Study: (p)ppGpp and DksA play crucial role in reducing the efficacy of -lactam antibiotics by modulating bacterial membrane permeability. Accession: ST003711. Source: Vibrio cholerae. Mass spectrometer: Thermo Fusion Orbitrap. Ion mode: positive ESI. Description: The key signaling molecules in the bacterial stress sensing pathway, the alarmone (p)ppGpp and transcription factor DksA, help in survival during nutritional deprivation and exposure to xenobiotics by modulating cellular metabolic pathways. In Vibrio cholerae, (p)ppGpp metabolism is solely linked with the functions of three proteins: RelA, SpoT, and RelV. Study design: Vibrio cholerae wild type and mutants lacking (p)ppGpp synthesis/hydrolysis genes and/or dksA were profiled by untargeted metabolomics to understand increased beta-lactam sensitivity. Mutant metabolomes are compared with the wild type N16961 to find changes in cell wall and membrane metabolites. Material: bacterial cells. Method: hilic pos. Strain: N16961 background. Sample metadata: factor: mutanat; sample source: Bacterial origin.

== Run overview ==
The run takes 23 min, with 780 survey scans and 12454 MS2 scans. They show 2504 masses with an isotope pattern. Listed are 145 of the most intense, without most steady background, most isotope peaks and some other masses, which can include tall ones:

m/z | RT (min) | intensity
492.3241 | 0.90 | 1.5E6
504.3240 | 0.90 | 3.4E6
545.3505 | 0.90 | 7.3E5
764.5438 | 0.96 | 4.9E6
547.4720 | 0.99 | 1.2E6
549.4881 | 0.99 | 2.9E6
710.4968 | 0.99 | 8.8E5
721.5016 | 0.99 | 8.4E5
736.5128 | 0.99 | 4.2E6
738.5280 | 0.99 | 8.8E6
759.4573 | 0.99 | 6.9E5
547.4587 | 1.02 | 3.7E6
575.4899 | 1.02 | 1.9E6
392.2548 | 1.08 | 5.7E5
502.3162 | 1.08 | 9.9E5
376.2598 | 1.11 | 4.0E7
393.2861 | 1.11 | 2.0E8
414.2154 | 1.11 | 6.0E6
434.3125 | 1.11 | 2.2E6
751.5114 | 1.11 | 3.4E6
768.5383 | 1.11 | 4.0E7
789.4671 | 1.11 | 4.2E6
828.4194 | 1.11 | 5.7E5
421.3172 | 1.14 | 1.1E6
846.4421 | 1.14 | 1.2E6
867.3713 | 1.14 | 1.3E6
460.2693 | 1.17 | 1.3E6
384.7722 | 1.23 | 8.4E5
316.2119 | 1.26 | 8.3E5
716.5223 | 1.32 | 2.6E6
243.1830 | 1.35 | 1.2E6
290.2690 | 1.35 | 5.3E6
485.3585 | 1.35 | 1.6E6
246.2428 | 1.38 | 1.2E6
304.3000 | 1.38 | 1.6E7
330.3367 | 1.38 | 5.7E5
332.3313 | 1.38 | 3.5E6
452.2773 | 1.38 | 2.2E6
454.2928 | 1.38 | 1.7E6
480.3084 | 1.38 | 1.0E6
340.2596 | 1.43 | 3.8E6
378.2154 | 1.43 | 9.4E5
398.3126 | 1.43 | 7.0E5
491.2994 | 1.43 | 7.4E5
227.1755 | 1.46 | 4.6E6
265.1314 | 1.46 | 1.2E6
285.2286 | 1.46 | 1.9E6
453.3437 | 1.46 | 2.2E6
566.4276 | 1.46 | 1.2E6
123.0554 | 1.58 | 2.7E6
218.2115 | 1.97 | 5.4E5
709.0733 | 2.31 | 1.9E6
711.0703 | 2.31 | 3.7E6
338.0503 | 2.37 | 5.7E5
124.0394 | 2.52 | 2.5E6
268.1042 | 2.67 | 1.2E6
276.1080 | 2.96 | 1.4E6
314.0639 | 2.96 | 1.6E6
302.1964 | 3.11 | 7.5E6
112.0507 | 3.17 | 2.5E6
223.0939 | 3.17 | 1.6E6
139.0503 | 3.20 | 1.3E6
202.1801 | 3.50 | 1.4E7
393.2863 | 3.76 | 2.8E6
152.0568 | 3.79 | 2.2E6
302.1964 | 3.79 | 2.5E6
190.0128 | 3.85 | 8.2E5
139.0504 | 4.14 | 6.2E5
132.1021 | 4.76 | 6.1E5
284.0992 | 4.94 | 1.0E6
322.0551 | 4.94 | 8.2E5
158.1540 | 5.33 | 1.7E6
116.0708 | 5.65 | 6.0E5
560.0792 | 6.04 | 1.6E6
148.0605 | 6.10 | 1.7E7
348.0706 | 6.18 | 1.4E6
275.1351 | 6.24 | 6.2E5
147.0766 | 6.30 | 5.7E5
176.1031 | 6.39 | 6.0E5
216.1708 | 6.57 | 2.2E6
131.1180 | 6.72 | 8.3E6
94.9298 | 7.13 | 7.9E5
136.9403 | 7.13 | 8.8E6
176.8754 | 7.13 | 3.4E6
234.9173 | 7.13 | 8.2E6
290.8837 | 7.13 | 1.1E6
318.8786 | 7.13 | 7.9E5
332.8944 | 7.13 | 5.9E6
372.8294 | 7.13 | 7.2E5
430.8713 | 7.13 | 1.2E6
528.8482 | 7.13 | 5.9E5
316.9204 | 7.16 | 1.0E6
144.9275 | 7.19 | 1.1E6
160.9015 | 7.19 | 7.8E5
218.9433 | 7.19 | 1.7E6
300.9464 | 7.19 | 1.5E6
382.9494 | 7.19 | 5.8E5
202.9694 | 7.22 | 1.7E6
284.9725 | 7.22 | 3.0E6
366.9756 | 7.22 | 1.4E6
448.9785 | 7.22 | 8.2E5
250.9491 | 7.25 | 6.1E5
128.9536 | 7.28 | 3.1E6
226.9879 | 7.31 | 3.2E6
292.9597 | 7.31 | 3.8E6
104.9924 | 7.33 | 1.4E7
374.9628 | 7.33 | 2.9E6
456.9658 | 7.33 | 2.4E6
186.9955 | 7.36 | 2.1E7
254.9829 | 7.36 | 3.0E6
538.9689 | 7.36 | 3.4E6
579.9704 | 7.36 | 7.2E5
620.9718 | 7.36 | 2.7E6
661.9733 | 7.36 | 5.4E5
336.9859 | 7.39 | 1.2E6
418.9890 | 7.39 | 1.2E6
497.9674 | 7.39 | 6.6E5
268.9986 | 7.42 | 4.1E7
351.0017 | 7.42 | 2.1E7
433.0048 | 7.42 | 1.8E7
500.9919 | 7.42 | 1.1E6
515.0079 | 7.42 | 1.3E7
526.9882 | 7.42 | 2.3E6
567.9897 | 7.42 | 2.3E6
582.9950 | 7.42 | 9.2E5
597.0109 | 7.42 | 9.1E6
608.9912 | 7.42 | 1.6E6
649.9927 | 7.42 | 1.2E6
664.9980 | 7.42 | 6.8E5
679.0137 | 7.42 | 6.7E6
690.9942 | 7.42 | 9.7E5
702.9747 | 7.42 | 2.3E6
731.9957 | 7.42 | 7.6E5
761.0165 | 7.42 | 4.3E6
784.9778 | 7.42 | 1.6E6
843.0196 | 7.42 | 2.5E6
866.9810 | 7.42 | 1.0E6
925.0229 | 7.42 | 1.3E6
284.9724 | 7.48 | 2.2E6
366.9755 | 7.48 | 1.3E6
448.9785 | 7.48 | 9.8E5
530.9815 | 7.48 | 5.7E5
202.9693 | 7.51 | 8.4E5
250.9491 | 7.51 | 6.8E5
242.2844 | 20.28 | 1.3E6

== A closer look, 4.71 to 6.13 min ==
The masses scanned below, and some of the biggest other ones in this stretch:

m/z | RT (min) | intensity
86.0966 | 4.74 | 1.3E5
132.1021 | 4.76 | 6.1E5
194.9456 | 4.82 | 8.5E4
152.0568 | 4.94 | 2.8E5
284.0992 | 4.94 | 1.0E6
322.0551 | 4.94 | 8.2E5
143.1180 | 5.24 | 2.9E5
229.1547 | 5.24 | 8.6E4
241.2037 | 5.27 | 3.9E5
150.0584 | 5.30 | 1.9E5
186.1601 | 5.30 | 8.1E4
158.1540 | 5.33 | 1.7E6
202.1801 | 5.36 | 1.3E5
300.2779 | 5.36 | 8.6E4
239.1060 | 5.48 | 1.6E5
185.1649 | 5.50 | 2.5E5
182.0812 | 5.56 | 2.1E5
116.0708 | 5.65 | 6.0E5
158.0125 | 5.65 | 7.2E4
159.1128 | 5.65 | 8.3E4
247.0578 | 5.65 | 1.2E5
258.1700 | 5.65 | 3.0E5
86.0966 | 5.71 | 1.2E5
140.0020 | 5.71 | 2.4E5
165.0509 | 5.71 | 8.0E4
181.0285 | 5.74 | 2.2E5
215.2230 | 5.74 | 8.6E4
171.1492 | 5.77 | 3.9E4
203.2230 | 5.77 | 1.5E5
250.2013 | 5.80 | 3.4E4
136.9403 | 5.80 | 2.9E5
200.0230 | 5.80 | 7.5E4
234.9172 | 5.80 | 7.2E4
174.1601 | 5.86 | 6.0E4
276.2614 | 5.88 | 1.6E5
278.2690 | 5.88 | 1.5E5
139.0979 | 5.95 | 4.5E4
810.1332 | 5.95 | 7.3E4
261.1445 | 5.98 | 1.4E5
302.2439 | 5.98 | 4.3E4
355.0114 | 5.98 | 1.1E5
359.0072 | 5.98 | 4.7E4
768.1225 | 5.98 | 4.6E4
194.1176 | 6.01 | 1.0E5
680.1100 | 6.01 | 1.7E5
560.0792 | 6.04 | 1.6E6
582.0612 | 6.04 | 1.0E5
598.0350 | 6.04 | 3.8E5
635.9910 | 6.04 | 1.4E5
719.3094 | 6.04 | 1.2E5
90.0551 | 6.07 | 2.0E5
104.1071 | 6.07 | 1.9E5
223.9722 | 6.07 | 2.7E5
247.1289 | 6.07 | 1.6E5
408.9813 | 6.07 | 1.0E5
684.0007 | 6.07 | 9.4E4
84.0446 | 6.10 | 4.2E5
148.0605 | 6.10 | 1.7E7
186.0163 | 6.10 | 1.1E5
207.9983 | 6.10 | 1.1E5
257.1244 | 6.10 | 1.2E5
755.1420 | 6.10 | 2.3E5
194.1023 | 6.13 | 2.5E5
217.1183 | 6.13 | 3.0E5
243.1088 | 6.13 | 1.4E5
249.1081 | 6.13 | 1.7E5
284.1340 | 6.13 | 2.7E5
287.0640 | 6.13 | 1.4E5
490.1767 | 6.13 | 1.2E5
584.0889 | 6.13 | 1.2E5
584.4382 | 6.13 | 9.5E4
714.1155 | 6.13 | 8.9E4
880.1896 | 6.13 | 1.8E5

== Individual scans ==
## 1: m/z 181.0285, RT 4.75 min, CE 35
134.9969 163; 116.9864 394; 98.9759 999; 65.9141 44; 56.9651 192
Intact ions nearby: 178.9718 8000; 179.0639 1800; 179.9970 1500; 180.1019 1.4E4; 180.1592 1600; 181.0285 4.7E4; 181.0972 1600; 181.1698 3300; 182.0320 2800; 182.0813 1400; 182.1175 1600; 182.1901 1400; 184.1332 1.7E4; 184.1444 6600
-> Likely inorganic or metal-containing ion.

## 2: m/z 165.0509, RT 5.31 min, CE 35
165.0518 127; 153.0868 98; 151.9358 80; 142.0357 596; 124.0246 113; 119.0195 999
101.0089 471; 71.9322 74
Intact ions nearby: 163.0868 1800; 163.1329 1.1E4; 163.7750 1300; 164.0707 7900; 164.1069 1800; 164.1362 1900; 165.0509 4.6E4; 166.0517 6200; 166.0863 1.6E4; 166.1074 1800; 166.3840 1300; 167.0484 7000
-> Probably not a sample metabolite as such: magnesium adduct ion, MgC6H9N2O2+.

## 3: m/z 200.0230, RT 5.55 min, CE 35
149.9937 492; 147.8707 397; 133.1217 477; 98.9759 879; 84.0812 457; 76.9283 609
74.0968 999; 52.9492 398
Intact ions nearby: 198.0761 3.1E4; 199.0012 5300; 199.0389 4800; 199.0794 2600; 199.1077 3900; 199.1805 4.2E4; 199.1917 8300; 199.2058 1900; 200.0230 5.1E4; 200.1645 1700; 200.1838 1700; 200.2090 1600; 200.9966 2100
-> Likely inorganic or metal-containing ion. This scan alone may not settle the call.

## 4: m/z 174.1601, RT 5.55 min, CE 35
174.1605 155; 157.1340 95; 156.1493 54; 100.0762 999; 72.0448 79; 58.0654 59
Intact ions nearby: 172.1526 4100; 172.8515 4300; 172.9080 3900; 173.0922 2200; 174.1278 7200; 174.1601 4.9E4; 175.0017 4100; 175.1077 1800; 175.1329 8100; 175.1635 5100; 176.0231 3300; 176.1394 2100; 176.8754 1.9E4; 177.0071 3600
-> Tentatively N-[3-(3-aminopropylamino)propyl]acetamide, CC(=O)NCCCNCCCN or a related isomer (C8H19N3O, [M+H]+). Likely class: Carboxylic acids and derivatives.
Structure candidates for C8H19N3O [M+H]+, most likely first: 0.38 N-[3-(3-aminopropylamino)propyl]acetamide, CC(=O)NCCCNCCCN; 0.62 other
Peaks: m/z 58.0654 C3H8N+; m/z 72.0448 C3H6NO+; m/z 100.0762 C5H10NO+ (loss of C3H10N2); m/z 156.1493 C8H18N3+ (loss of H2O); m/z 157.1340 C8H17N2O+ (loss of NH3); m/z 174.1605 C8H20N3O+ precursor

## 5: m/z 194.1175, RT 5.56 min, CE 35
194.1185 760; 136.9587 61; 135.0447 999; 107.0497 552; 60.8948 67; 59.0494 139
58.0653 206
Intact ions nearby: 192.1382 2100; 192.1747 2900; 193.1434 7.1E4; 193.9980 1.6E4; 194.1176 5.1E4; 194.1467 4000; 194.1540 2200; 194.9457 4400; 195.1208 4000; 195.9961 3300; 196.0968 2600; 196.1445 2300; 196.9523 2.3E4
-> Likely formula C11H16NO2 ([M]+, ion C11H16NO2+).
Structure candidates for C11H16NO2 [M]+, most likely first: 0.56 (4-carboxyphenyl)methyl-trimethylazanium, C[N+](C)(C)Cc1ccc(C(=O)O)cc1; 0.06 (3-carboxyphenyl)methyl-trimethylazanium, C[N+](C)(C)Cc1cccc(C(=O)O)c1; 0.38 other
Peaks: m/z 58.0653 C3H8N+; m/z 59.0494 C3H7O+; m/z 107.0497 C7H7O+ (loss of C4H9NO); m/z 135.0447 C8H7O2+ (loss of C3H9N); m/z 194.1185 C11H16NO2+ precursor

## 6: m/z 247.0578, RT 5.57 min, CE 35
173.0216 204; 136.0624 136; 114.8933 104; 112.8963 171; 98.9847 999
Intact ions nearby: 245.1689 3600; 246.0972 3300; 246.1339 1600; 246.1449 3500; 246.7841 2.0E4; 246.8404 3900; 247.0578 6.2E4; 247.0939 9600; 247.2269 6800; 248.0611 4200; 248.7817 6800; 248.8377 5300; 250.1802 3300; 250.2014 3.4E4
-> [M+H]+ of C6H15O8P; best candidate, uncertain: glycero-3-phospho-(1'-glycerol), O=P(O)(OCC(O)CO)OCC(O)CO.
Structure candidates for C6H15O8P [M+H]+, most likely first: 0.70 glycero-3-phospho-(1'-glycerol), O=P(O)(OCC(O)CO)OCC(O)CO; 0.04 O=P(O)(OCC(O)CO)OC(CO)CO; 0.26 other
Peaks: m/z 98.9847 H4O4P+; m/z 173.0216 C3H10O6P+ (loss of C3H6O2)

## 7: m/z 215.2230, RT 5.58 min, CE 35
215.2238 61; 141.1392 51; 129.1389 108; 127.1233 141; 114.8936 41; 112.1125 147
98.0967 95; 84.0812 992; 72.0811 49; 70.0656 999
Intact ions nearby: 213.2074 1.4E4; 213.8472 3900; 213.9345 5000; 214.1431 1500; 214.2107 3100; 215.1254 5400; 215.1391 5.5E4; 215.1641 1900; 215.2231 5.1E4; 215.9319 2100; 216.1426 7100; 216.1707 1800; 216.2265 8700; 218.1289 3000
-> Likely formula C11H26N4 ([M+H]+, ion C11H27N4+). Likely class: Organonitrogen compounds.
Structure candidates for C11H26N4 [M+H]+, most likely first: 0.23 C=NCCCNCCCCNCCCN; 0.06 1,4,8,12-tetrazacyclopentadecane, C1CNCCCNCCNCCCNC1; 0.04 1,4,7,11-tetrazacyclopentadecane, C1CCNCCNCCNCCCNC1; 0.67 other
Peaks: m/z 70.0656 C4H8N+; m/z 72.0811 C4H10N+; m/z 84.0812 C5H10N+; m/z 98.0967 C6H12N+; m/z 112.1125 C7H14N+; m/z 127.1233 C7H15N2+ (loss of C4H12N2); m/z 129.1389 C7H17N2+ (loss of C4H10N2); m/z 141.1392 C8H17N2+ (loss of C3H10N2); m/z 215.2238 C11H27N4+ precursor

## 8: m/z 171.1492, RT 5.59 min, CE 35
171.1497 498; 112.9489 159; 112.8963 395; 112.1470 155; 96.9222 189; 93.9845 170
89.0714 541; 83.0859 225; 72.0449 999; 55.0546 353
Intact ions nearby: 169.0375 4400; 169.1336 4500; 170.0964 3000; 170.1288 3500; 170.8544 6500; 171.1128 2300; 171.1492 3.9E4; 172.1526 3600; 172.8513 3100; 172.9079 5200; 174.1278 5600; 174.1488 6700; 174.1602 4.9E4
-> [M+H]+ of C9H18N2O; best candidate, uncertain: 3-Cyclohexyl-1,1-dimethylurea, CN(C)C(=O)NC1CCCCC1.
Structure candidates for C9H18N2O [M+H]+, most likely first: 0.58 3-Cyclohexyl-1,1-dimethylurea, CN(C)C(=O)NC1CCCCC1; 0.05 N,N,4,4,6-pentamethyl-5,6-dihydro-1,3-oxazin-2-amine, CC1CC(C)(C)N=C(N(C)C)O1; 0.37 other
Peaks: m/z 55.0546 C4H7+; m/z 72.0449 C3H6NO+ (loss of C6H13N); m/z 83.0859 C6H11+ (loss of C3H8N2O); m/z 89.0714 C3H9N2O+ (loss of C6H10); m/z 171.1497 C9H19N2O+ precursor

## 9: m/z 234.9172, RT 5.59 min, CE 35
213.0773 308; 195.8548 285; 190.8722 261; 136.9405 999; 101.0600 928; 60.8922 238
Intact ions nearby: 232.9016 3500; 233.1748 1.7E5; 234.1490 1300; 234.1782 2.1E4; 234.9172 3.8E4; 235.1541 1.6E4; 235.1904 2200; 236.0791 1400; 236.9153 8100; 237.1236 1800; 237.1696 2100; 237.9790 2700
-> Likely inorganic or metal-containing ion. The spectrum may be mixed.

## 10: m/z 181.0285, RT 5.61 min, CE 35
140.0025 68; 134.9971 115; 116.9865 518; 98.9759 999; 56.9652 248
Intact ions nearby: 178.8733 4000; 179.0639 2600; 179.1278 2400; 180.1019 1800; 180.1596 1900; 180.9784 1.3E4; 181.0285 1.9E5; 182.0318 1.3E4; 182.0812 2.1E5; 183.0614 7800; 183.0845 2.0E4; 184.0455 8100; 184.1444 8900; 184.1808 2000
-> Likely inorganic or metal-containing ion.

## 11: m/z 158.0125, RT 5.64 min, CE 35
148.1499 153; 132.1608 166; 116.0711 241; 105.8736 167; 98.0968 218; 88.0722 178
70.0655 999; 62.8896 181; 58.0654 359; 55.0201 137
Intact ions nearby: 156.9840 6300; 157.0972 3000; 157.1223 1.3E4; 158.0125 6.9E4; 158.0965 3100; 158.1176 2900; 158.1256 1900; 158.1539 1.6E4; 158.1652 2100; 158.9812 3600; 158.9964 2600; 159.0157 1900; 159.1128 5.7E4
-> Not annotated.

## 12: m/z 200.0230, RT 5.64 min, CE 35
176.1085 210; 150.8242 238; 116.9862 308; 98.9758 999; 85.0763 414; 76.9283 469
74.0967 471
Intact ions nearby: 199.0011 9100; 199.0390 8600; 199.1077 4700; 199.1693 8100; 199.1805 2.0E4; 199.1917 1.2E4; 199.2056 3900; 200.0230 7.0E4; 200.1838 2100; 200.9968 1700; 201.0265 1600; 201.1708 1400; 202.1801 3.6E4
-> Likely inorganic or metal-containing ion.

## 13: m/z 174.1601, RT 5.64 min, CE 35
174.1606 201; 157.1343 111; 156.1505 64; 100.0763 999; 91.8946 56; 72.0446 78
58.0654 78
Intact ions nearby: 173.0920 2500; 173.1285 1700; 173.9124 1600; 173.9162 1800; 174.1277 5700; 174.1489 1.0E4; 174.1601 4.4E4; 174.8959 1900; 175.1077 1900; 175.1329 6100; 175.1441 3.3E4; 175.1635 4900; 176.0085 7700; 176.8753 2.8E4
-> Tentatively N-[3-(3-aminopropylamino)propyl]acetamide, CC(=O)NCCCNCCCN or a related isomer (C8H19N3O, [M+H]+).
Structure candidates for C8H19N3O [M+H]+, most likely first: 0.38 N-[3-(3-aminopropylamino)propyl]acetamide, CC(=O)NCCCNCCCN; 0.62 other
Peaks: m/z 58.0654 C3H8N+; m/z 72.0446 C3H6NO+; m/z 100.0763 C5H10NO+ (loss of C3H10N2); m/z 156.1505 C8H18N3+ (loss of H2O); m/z 157.1343 C8H17N2O+ (loss of NH3); m/z 174.1606 C8H20N3O+ precursor

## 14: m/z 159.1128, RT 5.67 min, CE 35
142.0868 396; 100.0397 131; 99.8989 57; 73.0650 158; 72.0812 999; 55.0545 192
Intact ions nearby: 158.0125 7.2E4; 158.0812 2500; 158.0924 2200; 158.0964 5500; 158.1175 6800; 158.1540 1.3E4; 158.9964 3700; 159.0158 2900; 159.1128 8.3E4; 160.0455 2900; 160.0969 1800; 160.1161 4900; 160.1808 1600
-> Likely formula C7H14N2O2 ([M+H]+, ion C7H15N2O2+).
Peaks: m/z 55.0545 C4H7+; m/z 72.0812 C4H10N+ (loss of C3H5NO2); m/z 73.0650 C4H9O+ (loss of C3H6N2O); m/z 100.0397 C4H6NO2+ (loss of C3H9N); m/z 142.0868 C7H12NO2+ (loss of NH3)

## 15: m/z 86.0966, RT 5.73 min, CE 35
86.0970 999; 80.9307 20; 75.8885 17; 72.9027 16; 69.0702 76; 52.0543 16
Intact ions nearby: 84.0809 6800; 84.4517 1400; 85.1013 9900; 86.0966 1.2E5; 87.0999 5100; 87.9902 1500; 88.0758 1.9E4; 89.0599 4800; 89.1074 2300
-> The ion is C5H12N+.
Peaks: m/z 69.0702 C5H9+ (loss of NH3); m/z 86.0970 C5H12N+ precursor

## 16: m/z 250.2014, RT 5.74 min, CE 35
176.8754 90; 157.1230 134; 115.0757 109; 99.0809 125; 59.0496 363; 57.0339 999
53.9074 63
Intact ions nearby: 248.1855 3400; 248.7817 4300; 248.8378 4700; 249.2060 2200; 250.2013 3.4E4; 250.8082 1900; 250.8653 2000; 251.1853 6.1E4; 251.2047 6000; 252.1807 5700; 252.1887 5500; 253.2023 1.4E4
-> Best ion formula, uncertain: C12H28NO4+.
Peaks: m/z 57.0339 C3H5O+; m/z 59.0496 C3H7O+; m/z 99.0809 C6H11O+; m/z 115.0757 C6H11O2+; m/z 157.1230 C9H17O2+

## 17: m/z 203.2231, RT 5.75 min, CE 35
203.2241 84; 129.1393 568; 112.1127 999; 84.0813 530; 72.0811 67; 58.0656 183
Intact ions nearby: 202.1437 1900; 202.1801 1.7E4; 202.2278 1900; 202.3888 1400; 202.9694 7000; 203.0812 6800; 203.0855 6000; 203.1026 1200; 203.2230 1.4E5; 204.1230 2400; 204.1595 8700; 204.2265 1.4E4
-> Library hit: Spermine; C10H26N4; [M+H]+; NCCCNCCCCNCCCN.
Peaks: m/z 58.0656 C3H8N+; m/z 72.0811 C4H10N+; m/z 84.0813 C5H10N+; m/z 129.1393 C7H17N2+ from *CCCCNCCCN; m/z 203.2241 C10H27N4+ precursor

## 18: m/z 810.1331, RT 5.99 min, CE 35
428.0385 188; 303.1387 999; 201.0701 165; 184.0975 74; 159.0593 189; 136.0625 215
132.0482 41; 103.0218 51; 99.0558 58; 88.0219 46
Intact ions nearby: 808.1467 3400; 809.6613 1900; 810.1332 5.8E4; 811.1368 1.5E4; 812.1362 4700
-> Level 2: Acetyl-CoA | C23H38N7O17P3S | [M+H]+ | c1(N)ncnc2c1ncn2C1OC(COP(=O)(O)OP(=O)(O)OCC(C)(C)C(O)C(=O)NCCC(=O)NCCSC(C)=O)C(OP(=O)(O)O)C1O.
Peaks: m/z 136.0625 C5H6N5+ protonated adenine; m/z 159.0593 C6H11N2OS+

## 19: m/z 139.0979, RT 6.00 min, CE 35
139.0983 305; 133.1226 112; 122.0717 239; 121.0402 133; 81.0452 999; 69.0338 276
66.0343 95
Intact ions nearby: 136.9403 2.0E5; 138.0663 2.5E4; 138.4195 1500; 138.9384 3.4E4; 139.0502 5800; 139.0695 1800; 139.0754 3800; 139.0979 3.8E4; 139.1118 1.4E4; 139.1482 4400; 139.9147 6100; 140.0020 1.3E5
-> The ion is C6H11N4+.
Peaks: m/z 66.0343 C4H4N+ (loss of C2H7N3); m/z 81.0452 C4H5N2+ (loss of C2H6N2); m/z 122.0717 C6H8N3+ (loss of NH3); m/z 139.0983 C6H11N4+ precursor

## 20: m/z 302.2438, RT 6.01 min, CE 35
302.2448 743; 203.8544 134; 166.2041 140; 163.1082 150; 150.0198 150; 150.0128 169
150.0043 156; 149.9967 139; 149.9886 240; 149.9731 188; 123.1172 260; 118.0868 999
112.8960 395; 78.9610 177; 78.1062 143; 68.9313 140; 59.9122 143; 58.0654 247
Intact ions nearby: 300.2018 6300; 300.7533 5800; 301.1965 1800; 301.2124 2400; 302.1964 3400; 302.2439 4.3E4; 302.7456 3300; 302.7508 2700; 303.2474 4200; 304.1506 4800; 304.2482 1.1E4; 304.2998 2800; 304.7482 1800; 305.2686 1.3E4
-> Not annotated.

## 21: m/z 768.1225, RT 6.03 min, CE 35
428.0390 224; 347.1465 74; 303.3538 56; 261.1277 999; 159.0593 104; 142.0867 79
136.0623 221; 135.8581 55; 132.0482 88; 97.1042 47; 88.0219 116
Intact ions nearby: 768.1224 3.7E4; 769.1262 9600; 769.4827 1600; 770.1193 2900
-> Level 3: C21H36N7O16P3S | [M+H]+ | Coenzyme a or isomer | CC(C)(COP(=O)(O)OP(=O)(O)OCC1OC(n2cnc3c(N)ncnc32)C(O)C1OP(=O)(O)O)C(O)C(=O)NCCC(=O)NCCS.
Peaks: m/z 88.0219 C3H6NS+; m/z 132.0482 C5H10NOS+; m/z 136.0623 C5H6N5+; m/z 159.0593 C6H11N2OS+

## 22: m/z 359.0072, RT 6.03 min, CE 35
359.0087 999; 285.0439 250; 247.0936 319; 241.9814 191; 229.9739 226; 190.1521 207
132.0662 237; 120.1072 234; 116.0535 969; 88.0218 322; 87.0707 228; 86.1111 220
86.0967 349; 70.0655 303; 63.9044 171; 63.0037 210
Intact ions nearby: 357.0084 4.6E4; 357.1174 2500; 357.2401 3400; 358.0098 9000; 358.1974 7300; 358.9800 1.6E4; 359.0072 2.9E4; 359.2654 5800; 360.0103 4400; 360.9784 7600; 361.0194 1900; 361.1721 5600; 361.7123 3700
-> No confident match or formula.

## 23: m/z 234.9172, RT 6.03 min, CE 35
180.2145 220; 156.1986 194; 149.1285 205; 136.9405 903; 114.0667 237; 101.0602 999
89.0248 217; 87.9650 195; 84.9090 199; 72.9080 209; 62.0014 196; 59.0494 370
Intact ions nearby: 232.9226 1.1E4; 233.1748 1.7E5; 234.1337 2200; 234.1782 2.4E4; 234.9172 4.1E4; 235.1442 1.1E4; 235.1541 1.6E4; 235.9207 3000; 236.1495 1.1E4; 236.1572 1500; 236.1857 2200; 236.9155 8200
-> Mass differences fit H3PO4 to 136.9405. The spectrum may be mixed.

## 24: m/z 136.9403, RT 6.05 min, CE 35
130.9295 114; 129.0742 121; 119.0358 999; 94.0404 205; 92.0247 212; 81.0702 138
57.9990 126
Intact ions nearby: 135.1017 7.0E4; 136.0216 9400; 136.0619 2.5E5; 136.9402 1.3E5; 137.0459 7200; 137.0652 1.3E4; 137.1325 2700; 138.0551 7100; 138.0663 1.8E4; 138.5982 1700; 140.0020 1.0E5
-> No annotation.

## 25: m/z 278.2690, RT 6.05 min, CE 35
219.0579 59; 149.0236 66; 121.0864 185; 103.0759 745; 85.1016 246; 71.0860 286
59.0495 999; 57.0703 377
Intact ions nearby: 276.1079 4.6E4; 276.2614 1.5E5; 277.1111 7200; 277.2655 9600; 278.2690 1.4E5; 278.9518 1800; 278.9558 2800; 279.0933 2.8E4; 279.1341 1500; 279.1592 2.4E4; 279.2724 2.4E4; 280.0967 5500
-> Tentatively 1-[2-(2-methoxyethoxy)ethoxy]decane, CCCCCCCCCCOCCOCCOC or a related isomer (C15H32O3, [M+NH4]+). Likely class: Organooxygen compounds.
Peaks: m/z 57.0703 C4H9+; m/z 59.0495 C3H7O+; m/z 71.0860 C5H11+; m/z 85.1016 C6H13+; m/z 103.0759 C5H11O2+; m/z 121.0864 C5H13O3+

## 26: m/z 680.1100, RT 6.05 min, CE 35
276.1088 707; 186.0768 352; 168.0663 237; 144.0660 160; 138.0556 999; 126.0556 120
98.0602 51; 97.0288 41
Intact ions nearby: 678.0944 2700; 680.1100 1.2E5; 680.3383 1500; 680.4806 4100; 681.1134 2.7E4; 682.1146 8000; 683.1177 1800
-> Likely formula C20H31N3O19P2 ([M+H]+, ion C20H32N3O19P2+). Likely class: Pyrimidine nucleotides.
Structure candidates for C20H31N3O19P2 [M+H]+, most likely first: 0.46 UDP-N-acetylmuramic acid, CC(=O)NC1C(OP(=O)(O)OP(=O)(O)OCC2OC(n3ccc(=O)[nH]c3=O)C(O)C2O)OC(CO)C(O)C1OC(C)C(=O)O; 0.07 CC(=O)NC1C(OP(=O)(O)OP(=O)(O)OCC2OC(n3ccc(=O)[nH]c3=O)C(O)C2O)OC(CO)C(O)C1OC(=O)CCO; 0.47 other
Peaks: m/z 97.0288 C5H5O2+; m/z 98.0602 C5H8NO+; m/z 126.0556 C6H8NO2+; m/z 138.0556 C7H8NO2+; m/z 144.0660 C6H10NO3+; m/z 168.0663 C8H10NO3+; m/z 186.0768 C8H12NO4+

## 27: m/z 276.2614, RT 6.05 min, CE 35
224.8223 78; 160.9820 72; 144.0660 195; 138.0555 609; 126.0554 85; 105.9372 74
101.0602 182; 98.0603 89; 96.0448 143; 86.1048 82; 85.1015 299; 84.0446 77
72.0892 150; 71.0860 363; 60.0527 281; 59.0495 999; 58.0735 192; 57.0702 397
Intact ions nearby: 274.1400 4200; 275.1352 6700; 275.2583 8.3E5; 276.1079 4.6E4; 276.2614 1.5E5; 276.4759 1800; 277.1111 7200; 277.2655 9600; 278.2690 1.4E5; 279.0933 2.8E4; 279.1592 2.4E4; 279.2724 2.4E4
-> Likely formula C16H34O3 ([M+H]+, ion C16H35O3+). What was isolated is the M+1 isotope of that ion.

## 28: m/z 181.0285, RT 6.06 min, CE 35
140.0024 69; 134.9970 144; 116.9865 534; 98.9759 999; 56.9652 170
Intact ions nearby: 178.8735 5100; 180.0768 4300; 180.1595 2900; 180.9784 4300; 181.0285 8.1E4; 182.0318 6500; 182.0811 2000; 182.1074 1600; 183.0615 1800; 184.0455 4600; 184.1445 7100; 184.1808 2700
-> Likely inorganic or metal-containing ion.

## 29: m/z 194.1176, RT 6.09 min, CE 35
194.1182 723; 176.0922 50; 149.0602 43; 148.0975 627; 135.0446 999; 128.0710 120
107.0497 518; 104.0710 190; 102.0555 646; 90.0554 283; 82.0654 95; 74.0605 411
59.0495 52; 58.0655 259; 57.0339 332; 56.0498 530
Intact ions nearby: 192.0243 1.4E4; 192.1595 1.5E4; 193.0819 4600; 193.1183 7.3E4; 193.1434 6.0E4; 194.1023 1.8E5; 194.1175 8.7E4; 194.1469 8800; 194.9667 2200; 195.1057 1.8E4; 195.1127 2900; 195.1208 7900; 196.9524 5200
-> The ion is C11H16NO2+.
Peaks: m/z 56.0498 C3H6N+; m/z 57.0339 C3H5O+; m/z 58.0655 C3H8N+; m/z 59.0495 C3H7O+; m/z 74.0605 C3H8NO+; m/z 82.0654 C5H8N+; m/z 90.0554 C3H8NO2+; m/z 102.0555 C4H8NO2+ (loss of C7H8); m/z 104.0710 C4H10NO2+ (loss of C7H6); m/z 107.0497 C7H7O+ (loss of C4H9NO); m/z 128.0710 C6H10NO2+ (loss of C5H6); m/z 135.0446 C8H7O2+ (loss of C3H9N); m/z 149.0602 C9H9O2+ (loss of C2H7N); m/z 194.1182 C11H16NO2+ precursor

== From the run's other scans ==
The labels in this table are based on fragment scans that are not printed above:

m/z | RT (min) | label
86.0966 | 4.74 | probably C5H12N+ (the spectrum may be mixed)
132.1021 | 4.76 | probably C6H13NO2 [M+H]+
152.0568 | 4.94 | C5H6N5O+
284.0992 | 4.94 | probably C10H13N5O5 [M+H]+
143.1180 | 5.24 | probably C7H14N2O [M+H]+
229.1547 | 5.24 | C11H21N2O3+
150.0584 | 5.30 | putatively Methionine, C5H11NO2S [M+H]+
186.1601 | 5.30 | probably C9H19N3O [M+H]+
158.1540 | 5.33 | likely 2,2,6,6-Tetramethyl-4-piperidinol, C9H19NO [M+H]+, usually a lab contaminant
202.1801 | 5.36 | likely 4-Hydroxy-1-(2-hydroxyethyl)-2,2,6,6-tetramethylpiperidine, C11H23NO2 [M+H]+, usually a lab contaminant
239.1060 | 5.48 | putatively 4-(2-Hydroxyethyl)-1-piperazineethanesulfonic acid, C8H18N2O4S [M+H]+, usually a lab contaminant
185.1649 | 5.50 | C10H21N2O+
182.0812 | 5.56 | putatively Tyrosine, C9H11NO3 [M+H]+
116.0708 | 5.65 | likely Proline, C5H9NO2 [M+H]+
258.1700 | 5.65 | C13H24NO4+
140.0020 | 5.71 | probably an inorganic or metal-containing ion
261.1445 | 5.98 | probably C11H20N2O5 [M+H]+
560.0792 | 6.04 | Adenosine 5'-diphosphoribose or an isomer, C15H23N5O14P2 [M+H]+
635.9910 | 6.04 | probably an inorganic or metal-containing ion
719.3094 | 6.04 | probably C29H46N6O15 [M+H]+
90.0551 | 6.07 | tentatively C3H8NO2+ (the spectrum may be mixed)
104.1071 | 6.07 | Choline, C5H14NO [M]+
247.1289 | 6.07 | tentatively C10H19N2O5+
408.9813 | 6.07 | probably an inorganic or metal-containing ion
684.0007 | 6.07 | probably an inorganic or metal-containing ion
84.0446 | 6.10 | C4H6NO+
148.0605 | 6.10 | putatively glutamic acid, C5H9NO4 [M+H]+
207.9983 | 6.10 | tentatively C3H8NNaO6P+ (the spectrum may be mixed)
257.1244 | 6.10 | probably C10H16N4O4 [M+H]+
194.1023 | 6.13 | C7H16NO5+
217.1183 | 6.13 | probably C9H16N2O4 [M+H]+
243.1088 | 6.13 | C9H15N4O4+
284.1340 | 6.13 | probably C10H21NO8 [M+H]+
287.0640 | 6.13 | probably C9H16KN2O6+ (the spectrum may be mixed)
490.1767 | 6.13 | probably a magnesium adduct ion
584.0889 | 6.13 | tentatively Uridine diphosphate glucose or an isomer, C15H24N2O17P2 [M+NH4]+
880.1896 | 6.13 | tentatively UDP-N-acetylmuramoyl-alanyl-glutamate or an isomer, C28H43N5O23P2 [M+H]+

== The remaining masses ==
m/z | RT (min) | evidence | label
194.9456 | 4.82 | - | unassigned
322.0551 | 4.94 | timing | probably [M+K]+ of the molecule that gives 284.0992 (C10H13N5O5)
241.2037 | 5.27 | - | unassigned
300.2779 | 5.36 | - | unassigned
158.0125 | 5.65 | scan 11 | unassigned
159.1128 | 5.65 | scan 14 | probably C7H14N2O2 [M+H]+
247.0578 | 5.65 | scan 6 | tentatively glycero-3-phospho-(1'-glycerol), C6H15O8P [M+H]+
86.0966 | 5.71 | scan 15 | C5H12N+
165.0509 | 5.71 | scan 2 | probably a magnesium adduct ion
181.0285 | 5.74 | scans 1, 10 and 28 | probably an inorganic or metal-containing ion
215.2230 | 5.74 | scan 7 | probably C11H26N4 [M+H]+
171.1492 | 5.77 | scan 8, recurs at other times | tentatively 3-Cyclohexyl-1,1-dimethylurea, C9H18N2O [M+H]+ (perhaps background, or a peak's tail)
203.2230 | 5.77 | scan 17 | putatively Spermine, C10H26N4 [M+H]+
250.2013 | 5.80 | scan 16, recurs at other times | tentatively C12H28NO4+ (perhaps background, or a peak's tail)
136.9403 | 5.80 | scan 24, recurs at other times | unassigned (perhaps background, or a peak's tail)
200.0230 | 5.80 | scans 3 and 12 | probably an inorganic or metal-containing ion
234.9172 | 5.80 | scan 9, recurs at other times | probably an inorganic or metal-containing ion (perhaps background, or a peak's tail)
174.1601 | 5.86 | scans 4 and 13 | tentatively N-[3-(3-aminopropylamino)propyl]acetamide or an isomer, C8H19N3O [M+H]+
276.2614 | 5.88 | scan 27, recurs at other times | perhaps an isotope peak of C16H35O3+ (perhaps background, or a peak's tail)
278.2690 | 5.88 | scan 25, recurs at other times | tentatively 1-[2-(2-methoxyethoxy)ethoxy]decane or an isomer, C15H32O3 [M+NH4]+, usually a lab contaminant (perhaps background, or a peak's tail)
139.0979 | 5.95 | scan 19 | C6H11N4+
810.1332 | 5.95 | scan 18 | putatively Acetyl-CoA, C23H38N7O17P3S [M+H]+
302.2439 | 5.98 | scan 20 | unassigned
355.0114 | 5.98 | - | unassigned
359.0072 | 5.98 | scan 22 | unassigned
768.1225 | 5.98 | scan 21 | tentatively Coenzyme a or an isomer, C21H36N7O16P3S [M+H]+
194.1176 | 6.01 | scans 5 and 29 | probably C11H16NO2 [M]+
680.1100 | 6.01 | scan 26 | probably C20H31N3O19P2 [M+H]+
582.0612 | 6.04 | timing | probably [M+Na]+ of the molecule that gives 560.0792 (Adenosine 5'-diphosphoribose or an isomer)
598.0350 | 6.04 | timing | probably [M+K]+ of the molecule that gives 560.0792 (Adenosine 5'-diphosphoribose or an isomer)
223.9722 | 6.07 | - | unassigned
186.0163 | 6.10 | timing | probably [M+K]+ of the molecule that gives 148.0605 (putatively glutamic acid)
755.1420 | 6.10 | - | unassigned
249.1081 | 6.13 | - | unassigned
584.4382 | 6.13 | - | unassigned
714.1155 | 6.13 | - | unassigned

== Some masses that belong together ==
- At 4.94 min, 2 masses probably come from one molecule, C10H13N5O5: 284.0992 [M+H]+ and 322.0551 [M+K]+.
- At 6.04 min, 3 masses probably come from one molecule, Adenosine 5'-diphosphoribose or an isomer (C15H23N5O14P2): 560.0792 [M+H]+, 582.0612 [M+Na]+ and 598.0350 [M+K]+.
- At 6.10 min, 2 masses probably come from one molecule, putatively glutamic acid (C5H9NO4): 148.0605 [M+H]+ and 186.0163 [M+K]+.